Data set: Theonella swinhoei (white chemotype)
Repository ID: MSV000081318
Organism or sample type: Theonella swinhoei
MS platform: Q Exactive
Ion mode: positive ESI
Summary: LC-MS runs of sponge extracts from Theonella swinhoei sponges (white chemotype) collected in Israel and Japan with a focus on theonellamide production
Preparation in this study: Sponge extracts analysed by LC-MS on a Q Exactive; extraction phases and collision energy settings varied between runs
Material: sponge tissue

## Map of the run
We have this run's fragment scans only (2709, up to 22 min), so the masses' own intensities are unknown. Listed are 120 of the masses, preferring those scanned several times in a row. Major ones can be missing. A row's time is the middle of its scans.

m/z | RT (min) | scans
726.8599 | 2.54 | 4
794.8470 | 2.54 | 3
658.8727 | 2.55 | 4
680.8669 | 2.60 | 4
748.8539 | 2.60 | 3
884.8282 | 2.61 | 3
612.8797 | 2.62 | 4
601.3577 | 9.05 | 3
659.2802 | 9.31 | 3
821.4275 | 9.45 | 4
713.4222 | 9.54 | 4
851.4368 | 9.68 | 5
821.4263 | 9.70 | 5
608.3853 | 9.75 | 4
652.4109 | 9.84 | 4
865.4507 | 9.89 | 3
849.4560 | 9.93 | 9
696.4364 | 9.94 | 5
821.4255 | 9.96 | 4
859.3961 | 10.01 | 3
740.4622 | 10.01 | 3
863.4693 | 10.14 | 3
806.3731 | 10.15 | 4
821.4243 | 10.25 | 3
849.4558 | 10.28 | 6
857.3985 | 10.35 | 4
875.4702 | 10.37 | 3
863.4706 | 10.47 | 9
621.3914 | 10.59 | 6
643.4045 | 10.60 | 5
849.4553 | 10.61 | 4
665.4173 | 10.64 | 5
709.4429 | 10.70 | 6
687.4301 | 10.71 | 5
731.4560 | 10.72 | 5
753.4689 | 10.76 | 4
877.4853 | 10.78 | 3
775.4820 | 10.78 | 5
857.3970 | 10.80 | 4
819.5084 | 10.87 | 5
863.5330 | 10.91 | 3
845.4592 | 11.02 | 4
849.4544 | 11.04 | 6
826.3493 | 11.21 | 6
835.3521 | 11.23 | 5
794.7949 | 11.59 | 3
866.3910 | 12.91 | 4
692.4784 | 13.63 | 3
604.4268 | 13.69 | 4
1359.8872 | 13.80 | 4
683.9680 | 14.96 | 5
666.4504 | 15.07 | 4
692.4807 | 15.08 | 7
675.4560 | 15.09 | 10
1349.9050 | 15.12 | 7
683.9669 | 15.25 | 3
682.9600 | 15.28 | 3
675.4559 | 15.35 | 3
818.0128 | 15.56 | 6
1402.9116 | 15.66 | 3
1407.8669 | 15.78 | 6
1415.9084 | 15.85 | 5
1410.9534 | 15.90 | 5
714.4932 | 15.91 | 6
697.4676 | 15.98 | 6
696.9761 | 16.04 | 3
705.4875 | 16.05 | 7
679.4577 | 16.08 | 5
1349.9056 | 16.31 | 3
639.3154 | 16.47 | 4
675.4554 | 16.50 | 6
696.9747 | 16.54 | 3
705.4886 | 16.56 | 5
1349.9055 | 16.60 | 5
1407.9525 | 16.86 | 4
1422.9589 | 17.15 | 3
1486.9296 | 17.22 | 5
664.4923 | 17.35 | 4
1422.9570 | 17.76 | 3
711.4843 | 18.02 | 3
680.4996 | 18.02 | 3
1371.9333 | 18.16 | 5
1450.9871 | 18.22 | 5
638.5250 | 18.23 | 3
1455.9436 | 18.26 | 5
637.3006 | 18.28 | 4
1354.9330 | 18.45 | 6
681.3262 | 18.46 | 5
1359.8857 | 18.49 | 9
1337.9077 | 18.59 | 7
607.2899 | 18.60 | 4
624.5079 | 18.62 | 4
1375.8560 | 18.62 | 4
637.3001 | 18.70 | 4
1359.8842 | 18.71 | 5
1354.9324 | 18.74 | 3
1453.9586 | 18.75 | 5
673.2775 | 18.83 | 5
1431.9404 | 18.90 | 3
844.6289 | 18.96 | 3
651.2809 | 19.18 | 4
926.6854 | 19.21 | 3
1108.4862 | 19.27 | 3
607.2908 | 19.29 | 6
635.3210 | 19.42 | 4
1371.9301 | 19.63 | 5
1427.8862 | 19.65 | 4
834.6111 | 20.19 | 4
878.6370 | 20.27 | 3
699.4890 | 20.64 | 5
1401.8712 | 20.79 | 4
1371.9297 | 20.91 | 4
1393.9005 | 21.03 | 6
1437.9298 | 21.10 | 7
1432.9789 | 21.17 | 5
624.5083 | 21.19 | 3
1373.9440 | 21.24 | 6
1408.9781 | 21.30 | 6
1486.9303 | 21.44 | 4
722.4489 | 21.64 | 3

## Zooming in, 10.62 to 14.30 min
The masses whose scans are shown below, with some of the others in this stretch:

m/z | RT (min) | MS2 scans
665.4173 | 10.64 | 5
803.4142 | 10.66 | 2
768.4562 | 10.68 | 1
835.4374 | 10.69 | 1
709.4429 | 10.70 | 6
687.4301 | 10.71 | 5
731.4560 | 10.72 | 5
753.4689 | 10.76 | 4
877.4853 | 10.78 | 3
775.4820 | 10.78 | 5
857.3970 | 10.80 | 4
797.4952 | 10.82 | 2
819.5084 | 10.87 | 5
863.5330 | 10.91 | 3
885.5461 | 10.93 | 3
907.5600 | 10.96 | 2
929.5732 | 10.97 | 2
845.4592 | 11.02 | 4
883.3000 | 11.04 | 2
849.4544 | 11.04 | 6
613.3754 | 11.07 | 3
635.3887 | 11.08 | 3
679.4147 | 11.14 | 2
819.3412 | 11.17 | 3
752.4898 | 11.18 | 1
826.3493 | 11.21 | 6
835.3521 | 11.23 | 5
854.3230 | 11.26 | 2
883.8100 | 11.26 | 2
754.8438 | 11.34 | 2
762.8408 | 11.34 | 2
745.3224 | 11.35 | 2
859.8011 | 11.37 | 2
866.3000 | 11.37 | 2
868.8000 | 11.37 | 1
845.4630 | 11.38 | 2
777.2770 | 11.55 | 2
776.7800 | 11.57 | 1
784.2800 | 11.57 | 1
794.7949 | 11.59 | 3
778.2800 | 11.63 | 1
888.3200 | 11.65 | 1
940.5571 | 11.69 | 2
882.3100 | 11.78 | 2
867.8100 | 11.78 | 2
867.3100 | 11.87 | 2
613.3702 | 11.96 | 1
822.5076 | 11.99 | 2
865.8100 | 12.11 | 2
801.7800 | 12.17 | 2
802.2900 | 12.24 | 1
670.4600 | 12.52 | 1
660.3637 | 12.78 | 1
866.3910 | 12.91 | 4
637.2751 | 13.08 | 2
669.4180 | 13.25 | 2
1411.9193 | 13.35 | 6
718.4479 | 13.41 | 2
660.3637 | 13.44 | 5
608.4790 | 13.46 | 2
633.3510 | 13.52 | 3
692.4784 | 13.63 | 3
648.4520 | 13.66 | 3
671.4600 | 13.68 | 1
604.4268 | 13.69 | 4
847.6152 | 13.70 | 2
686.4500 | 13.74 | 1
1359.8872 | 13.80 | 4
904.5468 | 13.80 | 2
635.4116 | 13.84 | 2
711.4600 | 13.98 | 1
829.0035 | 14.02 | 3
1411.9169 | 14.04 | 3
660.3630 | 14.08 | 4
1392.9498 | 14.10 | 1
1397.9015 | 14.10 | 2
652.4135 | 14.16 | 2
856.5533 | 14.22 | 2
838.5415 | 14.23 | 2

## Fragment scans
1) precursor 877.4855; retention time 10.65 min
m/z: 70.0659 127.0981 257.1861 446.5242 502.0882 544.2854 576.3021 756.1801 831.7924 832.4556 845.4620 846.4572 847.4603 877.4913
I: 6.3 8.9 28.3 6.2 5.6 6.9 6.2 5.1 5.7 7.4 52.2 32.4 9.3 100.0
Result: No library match. No formula scored well. Losses from the precursor: CH4O to 845.4620. Fragments with one fitting formula: 127.0981 C5H11N4+, 70.0659 C4H8N+.

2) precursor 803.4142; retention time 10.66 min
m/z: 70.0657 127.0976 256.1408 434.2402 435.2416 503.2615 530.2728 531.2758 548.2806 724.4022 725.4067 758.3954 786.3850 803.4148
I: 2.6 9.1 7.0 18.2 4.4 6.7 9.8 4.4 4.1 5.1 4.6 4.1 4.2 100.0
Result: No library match. No formula scored well. Losses from the precursor: CH3NO to 758.3954. Fragments with one fitting formula: 70.0657 C4H8N+.

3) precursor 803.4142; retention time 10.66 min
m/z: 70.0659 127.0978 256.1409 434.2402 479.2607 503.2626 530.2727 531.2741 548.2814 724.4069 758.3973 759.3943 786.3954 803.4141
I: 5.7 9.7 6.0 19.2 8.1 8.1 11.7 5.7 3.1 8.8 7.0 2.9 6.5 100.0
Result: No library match. No formula scored well. Losses from the precursor: CH3NO to 758.3973. Fragments with one fitting formula: 127.0978 C5H11N4+, 70.0659 C4H8N+. Often a marker: 70.0659 (proline immonium); isomers are possible.

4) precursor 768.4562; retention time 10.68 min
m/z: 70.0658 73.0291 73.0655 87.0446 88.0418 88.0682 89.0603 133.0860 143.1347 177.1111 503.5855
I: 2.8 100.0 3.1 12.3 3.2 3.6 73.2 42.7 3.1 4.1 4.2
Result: Likely formula C33H66O18 ([M+NH4]+, ion C33H70NO18+).
Chance of each structure for C33H66O18 [M+NH4]+:
  O=C(O)CCOCCOCCOCCOCCOCCOCCOCCOCCOCCOCCOCCOCCOCCOCCOCCO (0.20)
  COC(=O)COCCOCCOCCOCCOCCOCCOCCOCCOCCOCCOCCOCCOCCOCCOCCO (0.11)
  O=COCCOCCOCCOCCOCCOCCOCCOCCOCCOCCOCCOCCOCCOCCOCCOCCO (in silico) (0.09)
  something else (0.60)
Annotated peaks:
  133.0860: C6H13O3+
  89.0603: C4H9O2+
  87.0446: C4H7O2+
  73.0291: C3H5O2+

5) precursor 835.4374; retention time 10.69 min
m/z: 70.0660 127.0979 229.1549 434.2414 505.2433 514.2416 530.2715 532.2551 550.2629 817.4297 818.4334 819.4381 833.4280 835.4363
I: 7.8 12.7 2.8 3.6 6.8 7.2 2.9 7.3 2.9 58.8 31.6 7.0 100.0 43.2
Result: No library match. No formula scored well. Losses from the precursor: H2O to 817.4297. Fragments with one fitting formula: 127.0979 C5H11N4+, 70.0660 C4H8N+.

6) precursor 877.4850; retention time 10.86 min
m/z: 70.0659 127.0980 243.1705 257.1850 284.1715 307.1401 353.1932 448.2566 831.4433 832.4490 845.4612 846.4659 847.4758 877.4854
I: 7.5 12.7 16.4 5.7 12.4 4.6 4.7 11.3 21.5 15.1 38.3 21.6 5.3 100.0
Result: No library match. No formula scored well. Losses from the precursor: CH2O to 847.4758, CH4O to 845.4612. Fragments with one fitting formula: 127.0980 C5H11N4+, 70.0659 C4H8N+. Often a marker: 70.0659 (proline immonium); isomers are possible.

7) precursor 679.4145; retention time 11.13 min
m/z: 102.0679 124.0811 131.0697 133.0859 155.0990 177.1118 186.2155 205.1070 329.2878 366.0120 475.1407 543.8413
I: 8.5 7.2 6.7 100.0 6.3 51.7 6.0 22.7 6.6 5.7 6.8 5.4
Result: [M+H]+ of C30H62O16; best candidate, uncertain: HO-PEG15-OH, OCCOCCOCCOCCOCCOCCOCCOCCOCCOCCOCCOCCOCCOCCOCCO.
Chance of each structure for C30H62O16 [M+H]+:
  HO-PEG15-OH, OCCOCCOCCOCCOCCOCCOCCOCCOCCOCCOCCOCCOCCOCCOCCO (0.56)
  something else (0.44)
Annotated peaks:
  205.1070: C9H17O5+
  133.0859: C6H13O3+

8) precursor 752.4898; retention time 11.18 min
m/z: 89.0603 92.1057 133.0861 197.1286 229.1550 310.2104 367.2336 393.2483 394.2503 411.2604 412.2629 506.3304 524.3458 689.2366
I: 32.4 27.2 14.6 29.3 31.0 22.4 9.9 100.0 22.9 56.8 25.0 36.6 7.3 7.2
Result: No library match. No formula scored well. Fragments with one fitting formula: 89.0603 C4H9O2+. Often a marker: 89.0603 (polyethylene glycol unit); isomers are possible.

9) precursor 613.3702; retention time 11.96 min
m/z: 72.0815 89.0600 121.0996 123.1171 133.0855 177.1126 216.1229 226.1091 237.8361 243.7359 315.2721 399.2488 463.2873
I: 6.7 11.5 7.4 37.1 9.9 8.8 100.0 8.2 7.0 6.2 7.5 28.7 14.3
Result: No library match. No formula scored well. Fragments with one fitting formula: 123.1171 C9H15+, 89.0600 C4H9O2+, 72.0815 C4H10N+.

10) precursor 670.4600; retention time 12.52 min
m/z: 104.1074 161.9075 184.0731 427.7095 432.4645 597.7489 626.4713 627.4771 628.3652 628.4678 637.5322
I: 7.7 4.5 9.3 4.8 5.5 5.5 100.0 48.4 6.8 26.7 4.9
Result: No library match. No formula scored well. Losses from the precursor: CO2 to 626.4713. Fragments with one fitting formula: 104.1074 C5H14NO+.

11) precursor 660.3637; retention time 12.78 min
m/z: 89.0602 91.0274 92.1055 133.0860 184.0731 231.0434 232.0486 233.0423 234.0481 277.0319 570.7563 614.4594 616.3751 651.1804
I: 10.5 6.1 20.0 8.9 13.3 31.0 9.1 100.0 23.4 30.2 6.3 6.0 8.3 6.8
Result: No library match. No formula scored well. Fragments with one fitting formula: 89.0602 C4H9O2+.

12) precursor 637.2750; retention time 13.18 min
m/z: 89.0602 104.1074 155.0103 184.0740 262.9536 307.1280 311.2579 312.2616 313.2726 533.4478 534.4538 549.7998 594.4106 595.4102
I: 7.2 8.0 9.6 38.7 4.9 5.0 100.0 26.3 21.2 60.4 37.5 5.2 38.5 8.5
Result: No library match. No formula scored well. Fragments with one fitting formula: 104.1074 C5H14NO+, 89.0602 C4H9O2+.

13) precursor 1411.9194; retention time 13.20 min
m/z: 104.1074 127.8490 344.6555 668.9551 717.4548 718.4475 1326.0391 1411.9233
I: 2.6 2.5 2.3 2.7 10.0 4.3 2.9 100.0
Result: Ion formula probably C78H132NaO20+. This scan alone may not settle the call.

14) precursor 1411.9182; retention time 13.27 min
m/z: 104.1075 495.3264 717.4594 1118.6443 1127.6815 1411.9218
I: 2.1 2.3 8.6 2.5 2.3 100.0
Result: Ion formula probably C78H132NaO20+.

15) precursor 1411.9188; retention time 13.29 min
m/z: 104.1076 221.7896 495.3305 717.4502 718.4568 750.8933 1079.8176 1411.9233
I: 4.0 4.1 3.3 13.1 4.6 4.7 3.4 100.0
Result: Ion formula probably C78H132NaO20+. This scan alone may not settle the call.

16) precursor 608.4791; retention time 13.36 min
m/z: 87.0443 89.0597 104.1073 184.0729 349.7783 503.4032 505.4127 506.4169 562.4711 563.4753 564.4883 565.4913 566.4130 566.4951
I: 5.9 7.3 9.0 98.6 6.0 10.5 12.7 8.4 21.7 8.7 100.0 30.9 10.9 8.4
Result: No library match. No formula scored well. Fragments with one fitting formula: 104.1073 C5H14NO+, 89.0597 C4H9O2+, 87.0443 C4H7O2+.

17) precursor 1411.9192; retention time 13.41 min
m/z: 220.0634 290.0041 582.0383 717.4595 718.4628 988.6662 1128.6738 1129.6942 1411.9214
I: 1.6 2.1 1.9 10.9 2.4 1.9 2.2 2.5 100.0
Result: Ion formula probably C78H132NaO20+. This scan alone may not settle the call.

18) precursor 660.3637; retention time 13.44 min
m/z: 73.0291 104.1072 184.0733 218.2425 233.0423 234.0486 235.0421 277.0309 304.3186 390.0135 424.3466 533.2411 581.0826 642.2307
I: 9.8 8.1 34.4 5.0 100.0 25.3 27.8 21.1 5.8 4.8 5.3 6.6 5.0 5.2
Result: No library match. No formula scored well. Fragments with one fitting formula: 104.1072 C5H14NO+, 73.0291 C3H5O2+.

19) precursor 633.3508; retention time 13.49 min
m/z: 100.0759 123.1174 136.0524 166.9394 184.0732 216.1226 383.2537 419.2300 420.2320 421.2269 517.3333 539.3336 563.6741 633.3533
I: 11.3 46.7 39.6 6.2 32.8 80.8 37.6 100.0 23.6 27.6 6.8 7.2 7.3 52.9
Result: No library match. No formula scored well. Fragments with one fitting formula: 123.1174 C9H15+, 100.0759 C5H10NO+.

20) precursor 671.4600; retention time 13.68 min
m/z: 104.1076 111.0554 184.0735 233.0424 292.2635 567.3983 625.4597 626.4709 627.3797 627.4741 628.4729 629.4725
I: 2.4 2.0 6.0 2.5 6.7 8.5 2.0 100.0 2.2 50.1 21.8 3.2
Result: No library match. Tentative formulas, best first: C32H68N2O10P+, score 0.38. Losses from the precursor: CO2 to 627.4741.

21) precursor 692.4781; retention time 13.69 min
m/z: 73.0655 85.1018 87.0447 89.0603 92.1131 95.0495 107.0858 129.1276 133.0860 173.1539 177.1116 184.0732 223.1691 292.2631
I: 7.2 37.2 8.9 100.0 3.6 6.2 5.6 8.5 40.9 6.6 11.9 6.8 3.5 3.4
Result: Likely formula C32H66O14 ([M+NH4]+, ion C32H70NO14+).
Chance of each structure for C32H66O14 [M+NH4]+:
  CCCCCCOCCOCCOCCOCCOCCOCCOCCOCCOCCOCCOCCOCCOCCO (in silico) (0.16)
  something else (0.84)
Annotated peaks:
  173.1539: C10H21O2+
  133.0860: C6H13O3+
  129.1276: C8H17O+
  107.0858: C8H11+
  95.0495: C6H7O+
  89.0603: C4H9O2+
  87.0447: C4H7O2+
  85.1018: C6H13+
  73.0655: C4H9O+

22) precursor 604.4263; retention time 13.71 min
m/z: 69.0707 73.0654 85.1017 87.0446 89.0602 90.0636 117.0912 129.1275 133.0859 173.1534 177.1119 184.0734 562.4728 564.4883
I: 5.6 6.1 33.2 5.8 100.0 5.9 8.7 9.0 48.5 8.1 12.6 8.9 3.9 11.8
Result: Likely formula C28H58O12 ([M+NH4]+, ion C28H62NO12+).
Chance of each structure for C28H58O12 [M+NH4]+:
  CCCCCCOCCOCCOCCOCCOCCOCCOCCOCCOCCOCCOCCO (0.49)
  CCC(C)CCOCCOCCOCCOCCOCCOCCOCCOCCOCCOCCOCCO (in silico) (0.04)
  something else (0.47)
Annotated peaks:
  177.1119: C8H17O4+
  173.1534: C10H21O2+
  133.0859: C6H13O3+
  129.1275: C8H17O+
  117.0912: C6H13O2+
  89.0602: C4H9O2+
  87.0446: C4H7O2+
  85.1017: C6H13+
  73.0654: C4H9O+
  69.0707: C5H9+

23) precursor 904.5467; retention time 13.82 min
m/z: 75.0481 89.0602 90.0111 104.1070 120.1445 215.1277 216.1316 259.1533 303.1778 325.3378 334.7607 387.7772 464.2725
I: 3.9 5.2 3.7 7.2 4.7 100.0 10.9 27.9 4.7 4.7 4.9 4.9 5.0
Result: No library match. No formula scored well. Fragments with one fitting formula: 104.1070 C5H14NO+, 89.0602 C4H9O2+.

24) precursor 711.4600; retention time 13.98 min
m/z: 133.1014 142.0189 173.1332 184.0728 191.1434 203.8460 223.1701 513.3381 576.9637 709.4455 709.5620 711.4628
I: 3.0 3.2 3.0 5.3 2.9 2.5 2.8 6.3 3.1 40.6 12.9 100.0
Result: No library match. No formula scored well. Fragments with one fitting formula: 173.1332 C13H17+, 133.1014 C10H13+.

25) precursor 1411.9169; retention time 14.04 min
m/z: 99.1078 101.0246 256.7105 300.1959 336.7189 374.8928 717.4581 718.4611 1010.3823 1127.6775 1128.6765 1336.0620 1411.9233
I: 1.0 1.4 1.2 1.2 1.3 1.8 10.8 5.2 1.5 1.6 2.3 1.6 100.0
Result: Ion formula probably C78H132NaO20+. This scan alone may not settle the call.

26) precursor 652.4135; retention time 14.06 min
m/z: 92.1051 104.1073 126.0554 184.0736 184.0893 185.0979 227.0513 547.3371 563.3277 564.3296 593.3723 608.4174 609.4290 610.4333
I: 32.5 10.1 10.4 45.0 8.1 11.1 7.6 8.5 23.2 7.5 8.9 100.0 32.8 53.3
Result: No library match. No formula scored well. Fragments with one fitting formula: 126.0554 C6H8NO2+, 104.1073 C5H14NO+.

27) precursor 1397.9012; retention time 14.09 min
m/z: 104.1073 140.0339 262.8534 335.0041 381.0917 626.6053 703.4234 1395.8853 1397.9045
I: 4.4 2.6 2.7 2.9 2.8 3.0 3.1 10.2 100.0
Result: Ion formula probably C77H130NaO20+. This scan alone may not settle the call.

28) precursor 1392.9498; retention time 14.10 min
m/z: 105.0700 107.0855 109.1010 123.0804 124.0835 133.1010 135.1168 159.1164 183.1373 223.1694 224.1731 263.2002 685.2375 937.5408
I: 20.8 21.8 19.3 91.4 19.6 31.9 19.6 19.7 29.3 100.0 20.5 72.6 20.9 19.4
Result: Likely formula C77H130O20 ([M+NH4]+, ion C77H134NO20+). This scan alone may not settle the call.
Annotated peaks:
  937.5408: C46H81O19+
  223.1694: C14H23O2+
  135.1168: C10H15+
  133.1010: C10H13+
  123.0804: C8H11O+
  109.1010: C8H13+
  107.0855: C8H11+
  105.0700: C8H9+

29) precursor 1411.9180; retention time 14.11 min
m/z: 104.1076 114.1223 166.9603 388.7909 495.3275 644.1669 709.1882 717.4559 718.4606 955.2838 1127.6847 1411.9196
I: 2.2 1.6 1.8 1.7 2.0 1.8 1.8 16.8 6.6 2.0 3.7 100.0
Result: Ion formula probably C78H132NaO20+.

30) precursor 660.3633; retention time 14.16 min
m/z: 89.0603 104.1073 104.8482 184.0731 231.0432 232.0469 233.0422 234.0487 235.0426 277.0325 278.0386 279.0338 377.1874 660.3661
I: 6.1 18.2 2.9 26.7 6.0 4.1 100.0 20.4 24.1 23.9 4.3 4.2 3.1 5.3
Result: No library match. No formula scored well. Fragments with one fitting formula: 104.1073 C5H14NO+, 89.0603 C4H9O2+. Often a marker: 104.1073 (choline); isomers are possible.

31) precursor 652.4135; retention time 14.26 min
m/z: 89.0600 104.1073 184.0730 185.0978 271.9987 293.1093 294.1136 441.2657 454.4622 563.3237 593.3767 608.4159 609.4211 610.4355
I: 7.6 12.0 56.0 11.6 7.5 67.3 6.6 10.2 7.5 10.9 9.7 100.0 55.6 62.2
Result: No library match. No formula scored well. Fragments with one fitting formula: 104.1073 C5H14NO+, 89.0600 C4H9O2+.

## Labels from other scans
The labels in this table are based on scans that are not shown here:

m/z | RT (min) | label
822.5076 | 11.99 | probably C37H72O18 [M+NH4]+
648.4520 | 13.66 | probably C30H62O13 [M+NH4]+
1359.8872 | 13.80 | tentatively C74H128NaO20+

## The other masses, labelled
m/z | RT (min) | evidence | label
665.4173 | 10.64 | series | likely an ethoxylated polymer, in a series 44.026 Da apart in neutral mass
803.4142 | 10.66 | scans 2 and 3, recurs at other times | unlabelled (perhaps background, or a peak's tail)
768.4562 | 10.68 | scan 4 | probably C33H66O18 [M+NH4]+
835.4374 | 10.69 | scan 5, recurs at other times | unlabelled (perhaps background, or a peak's tail)
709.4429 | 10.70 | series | likely an ethoxylated polymer, in a series 44.026 Da apart in neutral mass
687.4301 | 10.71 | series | likely an ethoxylated polymer, in a series 44.026 Da apart in neutral mass
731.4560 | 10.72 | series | likely an ethoxylated polymer, in a series 44.026 Da apart in neutral mass
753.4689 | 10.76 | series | likely an ethoxylated polymer, in a series 44.026 Da apart in neutral mass
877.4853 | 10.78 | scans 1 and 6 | unlabelled
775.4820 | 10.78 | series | likely an ethoxylated polymer, in a series 44.026 Da apart in neutral mass
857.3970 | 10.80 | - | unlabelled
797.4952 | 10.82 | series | likely an ethoxylated polymer, in a series 44.026 Da apart in neutral mass
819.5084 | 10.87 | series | likely an ethoxylated polymer, in a series 44.026 Da apart in neutral mass
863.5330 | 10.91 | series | likely an ethoxylated polymer, in a series 44.026 Da apart in neutral mass
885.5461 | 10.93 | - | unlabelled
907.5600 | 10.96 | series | likely an ethoxylated polymer, in a series 44.026 Da apart in neutral mass
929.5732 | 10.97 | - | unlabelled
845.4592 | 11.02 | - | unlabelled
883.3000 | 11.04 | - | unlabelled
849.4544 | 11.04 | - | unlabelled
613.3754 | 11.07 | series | likely an ethoxylated polymer, in a series 44.026 Da apart in neutral mass
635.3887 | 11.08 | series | likely an ethoxylated polymer, in a series 44.026 Da apart in neutral mass
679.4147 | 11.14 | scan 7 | tentatively HO-PEG15-OH, C30H62O16 [M+H]+, usually a lab contaminant
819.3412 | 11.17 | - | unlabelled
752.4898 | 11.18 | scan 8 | unlabelled
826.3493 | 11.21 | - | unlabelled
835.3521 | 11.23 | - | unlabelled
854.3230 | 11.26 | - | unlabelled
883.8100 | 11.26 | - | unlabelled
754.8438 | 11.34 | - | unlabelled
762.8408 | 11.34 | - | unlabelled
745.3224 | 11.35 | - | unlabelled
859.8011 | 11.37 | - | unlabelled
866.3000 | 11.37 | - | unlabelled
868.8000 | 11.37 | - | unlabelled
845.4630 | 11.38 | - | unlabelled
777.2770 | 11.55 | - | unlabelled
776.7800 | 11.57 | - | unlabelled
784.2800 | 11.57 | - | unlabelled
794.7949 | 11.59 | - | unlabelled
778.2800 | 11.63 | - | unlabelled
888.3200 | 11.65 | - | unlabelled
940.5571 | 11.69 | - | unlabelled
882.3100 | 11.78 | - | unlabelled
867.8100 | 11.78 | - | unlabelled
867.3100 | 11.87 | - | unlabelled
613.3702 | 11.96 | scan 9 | unlabelled
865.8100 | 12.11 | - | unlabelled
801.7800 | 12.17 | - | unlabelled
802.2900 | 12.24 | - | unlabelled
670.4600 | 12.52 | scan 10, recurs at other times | unlabelled (perhaps background, or a peak's tail)
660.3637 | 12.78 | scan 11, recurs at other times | unlabelled (perhaps background, or a peak's tail)
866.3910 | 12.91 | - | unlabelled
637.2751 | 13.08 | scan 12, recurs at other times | unlabelled (perhaps background, or a peak's tail)
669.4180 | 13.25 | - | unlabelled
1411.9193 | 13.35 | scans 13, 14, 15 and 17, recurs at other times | tentatively C78H132NaO20+ (perhaps background, or a peak's tail)
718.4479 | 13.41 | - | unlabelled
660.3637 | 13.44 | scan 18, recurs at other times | unlabelled (perhaps background, or a peak's tail)
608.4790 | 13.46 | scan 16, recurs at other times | unlabelled (perhaps background, or a peak's tail)
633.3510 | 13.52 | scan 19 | unlabelled
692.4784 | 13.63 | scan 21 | probably C32H66O14 [M+NH4]+
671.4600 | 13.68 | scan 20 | unlabelled
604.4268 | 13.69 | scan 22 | probably C28H58O12 [M+NH4]+
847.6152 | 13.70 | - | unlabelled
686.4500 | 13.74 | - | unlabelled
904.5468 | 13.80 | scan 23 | unlabelled
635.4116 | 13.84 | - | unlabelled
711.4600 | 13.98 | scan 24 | unlabelled
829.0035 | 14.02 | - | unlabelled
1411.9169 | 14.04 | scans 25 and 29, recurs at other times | tentatively C78H132NaO20+ (perhaps background, or a peak's tail)
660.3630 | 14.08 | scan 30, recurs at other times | unlabelled (perhaps background, or a peak's tail)
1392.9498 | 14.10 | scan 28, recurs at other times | probably C77H130O20 [M+NH4]+ (perhaps background, or a peak's tail)
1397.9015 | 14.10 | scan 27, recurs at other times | tentatively C77H130NaO20+ (perhaps background, or a peak's tail)
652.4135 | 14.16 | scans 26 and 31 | unlabelled
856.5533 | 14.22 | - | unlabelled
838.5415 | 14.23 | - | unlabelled